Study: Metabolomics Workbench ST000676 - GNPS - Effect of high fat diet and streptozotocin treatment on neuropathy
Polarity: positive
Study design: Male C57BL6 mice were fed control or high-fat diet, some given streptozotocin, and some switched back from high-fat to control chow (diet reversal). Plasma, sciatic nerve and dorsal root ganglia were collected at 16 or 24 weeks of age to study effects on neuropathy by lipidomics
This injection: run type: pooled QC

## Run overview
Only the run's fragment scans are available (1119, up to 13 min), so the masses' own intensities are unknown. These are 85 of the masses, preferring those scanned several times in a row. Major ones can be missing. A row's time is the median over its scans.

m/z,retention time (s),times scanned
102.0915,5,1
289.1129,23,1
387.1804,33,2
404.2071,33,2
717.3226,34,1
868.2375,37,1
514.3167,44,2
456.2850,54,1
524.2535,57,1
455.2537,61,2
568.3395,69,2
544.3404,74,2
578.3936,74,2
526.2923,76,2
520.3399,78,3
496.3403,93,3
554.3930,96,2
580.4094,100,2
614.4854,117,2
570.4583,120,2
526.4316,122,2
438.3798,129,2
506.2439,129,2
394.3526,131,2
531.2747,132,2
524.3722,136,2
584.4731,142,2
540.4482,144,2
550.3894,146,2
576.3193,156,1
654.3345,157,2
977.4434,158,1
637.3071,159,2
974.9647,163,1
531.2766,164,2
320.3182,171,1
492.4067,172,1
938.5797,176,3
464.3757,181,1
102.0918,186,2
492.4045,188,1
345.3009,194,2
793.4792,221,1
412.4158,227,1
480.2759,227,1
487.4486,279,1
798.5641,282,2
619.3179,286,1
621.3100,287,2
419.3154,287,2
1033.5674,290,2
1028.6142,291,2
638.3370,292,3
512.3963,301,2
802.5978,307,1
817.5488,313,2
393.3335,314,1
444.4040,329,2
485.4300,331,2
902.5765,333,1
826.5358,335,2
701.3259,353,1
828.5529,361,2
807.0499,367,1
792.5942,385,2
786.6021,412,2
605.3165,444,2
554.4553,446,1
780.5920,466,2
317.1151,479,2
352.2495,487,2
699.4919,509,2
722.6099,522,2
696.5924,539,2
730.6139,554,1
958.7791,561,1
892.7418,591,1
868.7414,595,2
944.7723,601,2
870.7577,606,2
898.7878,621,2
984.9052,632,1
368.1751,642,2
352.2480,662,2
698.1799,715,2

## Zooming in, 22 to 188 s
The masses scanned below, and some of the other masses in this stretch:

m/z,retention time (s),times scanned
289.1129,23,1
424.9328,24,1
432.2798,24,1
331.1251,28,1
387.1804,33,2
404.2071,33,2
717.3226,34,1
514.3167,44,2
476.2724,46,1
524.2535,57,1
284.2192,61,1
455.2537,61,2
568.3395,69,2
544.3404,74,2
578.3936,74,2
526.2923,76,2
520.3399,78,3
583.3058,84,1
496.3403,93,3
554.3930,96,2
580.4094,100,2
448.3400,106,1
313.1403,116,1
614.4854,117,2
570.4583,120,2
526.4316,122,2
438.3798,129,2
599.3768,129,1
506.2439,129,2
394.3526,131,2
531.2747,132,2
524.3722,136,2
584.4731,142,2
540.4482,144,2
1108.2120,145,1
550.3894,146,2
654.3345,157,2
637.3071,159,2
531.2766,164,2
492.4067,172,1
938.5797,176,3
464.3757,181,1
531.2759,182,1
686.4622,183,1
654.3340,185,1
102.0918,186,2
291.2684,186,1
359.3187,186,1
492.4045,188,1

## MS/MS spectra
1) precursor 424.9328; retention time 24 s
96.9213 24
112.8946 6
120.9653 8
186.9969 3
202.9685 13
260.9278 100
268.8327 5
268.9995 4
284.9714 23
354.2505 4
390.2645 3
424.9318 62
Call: Likely inorganic or metal-containing ion. (p = 0.80)

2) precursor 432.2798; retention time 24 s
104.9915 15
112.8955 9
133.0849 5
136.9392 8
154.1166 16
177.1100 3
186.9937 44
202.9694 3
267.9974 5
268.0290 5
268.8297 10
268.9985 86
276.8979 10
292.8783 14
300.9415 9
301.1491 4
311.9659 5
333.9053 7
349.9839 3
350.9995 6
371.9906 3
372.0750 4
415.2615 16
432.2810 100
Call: Tentative composition C18H42NO10+. The call may need more than this one scan. Much of the strong signal is not assigned to this ion.

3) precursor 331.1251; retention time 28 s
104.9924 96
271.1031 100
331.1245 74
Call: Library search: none. Ranked ion formulas (unconfirmed): C12H19N4O7+, score 0.16. Losses from the precursor: C2H4O2 to 271.1031.

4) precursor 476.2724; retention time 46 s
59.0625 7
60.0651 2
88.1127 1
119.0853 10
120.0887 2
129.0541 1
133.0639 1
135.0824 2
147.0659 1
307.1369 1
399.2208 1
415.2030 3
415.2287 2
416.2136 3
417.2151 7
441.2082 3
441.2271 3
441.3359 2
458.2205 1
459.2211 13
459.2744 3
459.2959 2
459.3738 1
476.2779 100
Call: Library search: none. No formula scored well. Small ions: 119.0853 C9H11+, 88.1127 C5H14N+.

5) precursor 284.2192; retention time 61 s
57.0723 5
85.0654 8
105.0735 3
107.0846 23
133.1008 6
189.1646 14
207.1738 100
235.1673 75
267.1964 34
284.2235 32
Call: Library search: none. No formula scored well.

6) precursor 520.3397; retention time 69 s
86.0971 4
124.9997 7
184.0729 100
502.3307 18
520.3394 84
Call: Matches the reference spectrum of LPC 18:2: C26H50NO7P, ion [M+H]+. The chain is known only by its carbons and double bonds.
Annotated peaks:
- m/z 86.0971 C5H12N+
- m/z 124.9997 C2H6O4P+
- m/z 184.0729 C5H15NO4P+
- m/z 502.3307 C26H49NO6P+ (loss of H2O)
- m/z 520.3394 C26H51NO7P+ precursor

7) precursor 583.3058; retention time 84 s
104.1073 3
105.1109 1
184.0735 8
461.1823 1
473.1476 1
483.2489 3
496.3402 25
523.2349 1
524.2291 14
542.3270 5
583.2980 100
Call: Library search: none. Ranked ion formulas (unconfirmed): C33H44KN4O3+, score 0.59. Top candidate: [M+K]+ of C33H44N4O3. Assuming C33H44KN4O3+: fragment formulas: 524.2291 C30H35KN3O3+, 523.2349 C31H36KN2O3+, 483.2489 C28H36KN4O+, 104.1073 C5H14NO+. Losses from the precursor: C3H9N to 524.2291.

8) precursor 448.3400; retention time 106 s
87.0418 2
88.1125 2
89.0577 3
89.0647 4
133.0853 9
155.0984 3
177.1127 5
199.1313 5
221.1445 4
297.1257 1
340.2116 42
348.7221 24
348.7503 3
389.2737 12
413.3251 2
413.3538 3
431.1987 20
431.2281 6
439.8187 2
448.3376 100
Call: Composition C25H47NNaO4+; not identified further. This ion alone may not settle the call.

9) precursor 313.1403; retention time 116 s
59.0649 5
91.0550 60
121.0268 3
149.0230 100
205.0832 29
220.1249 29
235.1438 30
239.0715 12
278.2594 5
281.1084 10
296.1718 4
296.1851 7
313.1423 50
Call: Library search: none. Ranked ion formulas (unconfirmed): C14H21N2O6+, score 0.29. Small ions: 91.0550 C7H7+. Often a marker: 91.0550 (benzyl or tropylium); isomers are possible.

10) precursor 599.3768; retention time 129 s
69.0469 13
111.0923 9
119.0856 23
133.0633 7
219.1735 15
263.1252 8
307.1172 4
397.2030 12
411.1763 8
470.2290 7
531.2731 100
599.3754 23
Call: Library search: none. No formula scored well. Small ions: 119.0856 C9H11+, 111.0923 C6H11N2+.

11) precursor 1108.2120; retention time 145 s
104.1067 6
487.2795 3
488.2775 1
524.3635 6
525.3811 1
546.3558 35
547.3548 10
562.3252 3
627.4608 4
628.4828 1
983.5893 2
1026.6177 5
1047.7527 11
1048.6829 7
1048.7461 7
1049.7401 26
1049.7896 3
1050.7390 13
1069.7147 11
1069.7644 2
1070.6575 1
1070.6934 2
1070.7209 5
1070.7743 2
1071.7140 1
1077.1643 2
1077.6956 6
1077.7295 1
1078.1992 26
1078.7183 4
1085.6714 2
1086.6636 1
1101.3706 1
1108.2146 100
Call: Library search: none. No formula scored well. Losses from the precursor: CH2O to 1078.1992. Small ions: 104.1067 C5H14NO+. Often a marker: 104.1067 (choline); isomers are possible.

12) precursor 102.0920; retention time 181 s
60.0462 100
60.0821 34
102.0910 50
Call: Tentative composition C5H12NO+.

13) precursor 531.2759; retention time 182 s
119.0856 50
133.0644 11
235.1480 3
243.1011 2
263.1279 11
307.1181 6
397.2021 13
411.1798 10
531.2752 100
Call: Tentative composition C33H39O6+. This ion alone may not settle the call. (p = 0.51).
Annotated peaks:
- m/z 119.0856 C9H11+
- m/z 133.0644 C9H9O+
- m/z 235.1480 C18H19+
- m/z 243.1011 C15H15O3+
- m/z 263.1279 C15H19O4+
- m/z 307.1181 C16H19O6+
- m/z 397.2021 C24H29O5+ (loss of C9H10O)
- m/z 411.1798 C24H27O6+ (loss of C9H12)
- m/z 531.2752 C33H39O6+ precursor

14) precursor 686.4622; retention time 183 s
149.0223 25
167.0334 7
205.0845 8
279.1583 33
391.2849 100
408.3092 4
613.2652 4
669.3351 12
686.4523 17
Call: Tentative composition C40H64NO8+. This ion alone may not settle the call. (p = 0.61).
Annotated peaks:
- m/z 149.0223 C8H5O3+
- m/z 167.0334 C8H7O4+
- m/z 205.0845 C12H13O3+
- m/z 279.1583 C16H23O4+
- m/z 391.2849 C24H39O4+
- m/z 408.3092 C24H42NO4+

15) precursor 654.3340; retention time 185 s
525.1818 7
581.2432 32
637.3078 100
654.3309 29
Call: Tentative composition C33H54NO8P2+. A better scan would help confirm this. (p = 0.69).
Annotated peaks:
- m/z 525.1818 C25H35O8P2+ (loss of C8H19N)
- m/z 581.2432 C29H43O8P2+ (loss of C4H11N)
- m/z 637.3078 C33H51O8P2+ (loss of NH3)
- m/z 654.3309 C33H54NO8P2+ precursor
Structure candidates for C33H50O8P2 [M+NH4]+, most likely first:
- CC(C)(C)c1ccc(OP2(=O)OCC3(CO2)COP(=O)(Oc2ccc(C(C)(C)C)cc2C(C)(C)C)OC3)c(C(C)(C)C)c1 34%
- something else 66%

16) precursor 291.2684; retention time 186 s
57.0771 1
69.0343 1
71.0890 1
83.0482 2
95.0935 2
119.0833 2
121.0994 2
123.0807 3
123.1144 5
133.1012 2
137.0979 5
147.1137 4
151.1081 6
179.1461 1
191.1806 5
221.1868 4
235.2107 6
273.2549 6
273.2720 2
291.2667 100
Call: Composition C20H35O+; not identified further.

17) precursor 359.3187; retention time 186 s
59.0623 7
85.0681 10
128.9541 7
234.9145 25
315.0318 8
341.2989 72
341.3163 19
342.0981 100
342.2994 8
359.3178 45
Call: Tentative composition C21H43O4+. Much of the strong signal is not assigned to this ion.

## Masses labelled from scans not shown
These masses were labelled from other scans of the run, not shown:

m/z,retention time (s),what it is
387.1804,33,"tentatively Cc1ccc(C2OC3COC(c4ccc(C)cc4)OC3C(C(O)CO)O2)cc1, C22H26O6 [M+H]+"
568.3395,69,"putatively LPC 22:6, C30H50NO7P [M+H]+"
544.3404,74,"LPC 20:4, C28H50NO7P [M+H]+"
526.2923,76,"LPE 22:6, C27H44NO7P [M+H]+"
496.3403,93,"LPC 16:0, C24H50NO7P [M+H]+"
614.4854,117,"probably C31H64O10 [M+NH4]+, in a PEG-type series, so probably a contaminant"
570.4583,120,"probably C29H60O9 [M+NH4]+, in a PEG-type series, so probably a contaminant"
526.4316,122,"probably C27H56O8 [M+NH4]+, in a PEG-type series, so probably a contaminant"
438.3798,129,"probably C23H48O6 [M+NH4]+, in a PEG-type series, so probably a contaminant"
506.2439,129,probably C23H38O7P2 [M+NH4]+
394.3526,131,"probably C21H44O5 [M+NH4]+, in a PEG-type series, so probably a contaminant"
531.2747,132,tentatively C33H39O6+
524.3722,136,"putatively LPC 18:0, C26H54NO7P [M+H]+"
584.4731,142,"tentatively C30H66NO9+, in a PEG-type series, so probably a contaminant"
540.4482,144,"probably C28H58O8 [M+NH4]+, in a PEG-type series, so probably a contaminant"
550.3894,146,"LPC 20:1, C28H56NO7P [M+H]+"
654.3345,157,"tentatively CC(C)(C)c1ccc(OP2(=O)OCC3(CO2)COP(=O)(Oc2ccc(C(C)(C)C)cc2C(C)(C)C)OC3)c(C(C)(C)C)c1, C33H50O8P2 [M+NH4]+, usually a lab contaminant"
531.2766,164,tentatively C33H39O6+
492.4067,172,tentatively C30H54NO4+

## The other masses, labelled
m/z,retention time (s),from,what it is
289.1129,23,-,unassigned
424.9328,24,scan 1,probably an inorganic or metal-containing ion
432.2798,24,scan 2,tentatively C18H42NO10+ (the spectrum may be mixed)
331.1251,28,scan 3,unassigned
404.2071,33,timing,probably [M+NH4]+ of the molecule that gives 387.1804 (C22H26O6)
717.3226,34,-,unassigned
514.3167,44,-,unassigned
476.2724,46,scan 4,unassigned
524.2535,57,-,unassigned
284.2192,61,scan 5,unassigned
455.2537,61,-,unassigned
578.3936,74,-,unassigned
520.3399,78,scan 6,"putatively LPC 18:2, C26H50NO7P [M+H]+"
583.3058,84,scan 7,unassigned
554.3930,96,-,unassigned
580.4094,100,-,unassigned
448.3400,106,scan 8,probably C25H47NNaO4+
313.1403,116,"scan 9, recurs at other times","unassigned (perhaps background, or a peak's tail)"
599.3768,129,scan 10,unassigned
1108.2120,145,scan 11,unassigned
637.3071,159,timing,"probably [M+H]+ of the molecule that gives 654.3345 (C33H50O8P2), usually a lab contaminant"
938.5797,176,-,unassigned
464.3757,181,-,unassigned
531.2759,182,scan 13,tentatively C33H39O6+
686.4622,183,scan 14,tentatively C40H64NO8+
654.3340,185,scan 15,tentatively C33H54NO8P2+
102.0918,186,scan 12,tentatively C5H12NO+
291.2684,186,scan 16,probably C20H35O+
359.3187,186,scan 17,tentatively C21H43O4+ (the spectrum may be mixed)
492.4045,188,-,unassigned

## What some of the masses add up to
- At 33 s, 2 masses probably come from one molecule, tentatively Cc1ccc(C2OC3COC(c4ccc(C)cc4)OC3C(C(O)CO)O2)cc1 (C22H26O6): 387.1804 [M+H]+ and 404.2071 [M+NH4]+.
- At 157 s, 2 masses probably come from one molecule, tentatively CC(C)(C)c1ccc(OP2(=O)OCC3(CO2)COP(=O)(Oc2ccc(C(C)(C)C)cc2C(C)(C)C)OC3)c(C(C)(C)C)c1 (C33H50O8P2), usually a lab contaminant: 654.3345 [M+NH4]+ and 637.3071 [M+H]+.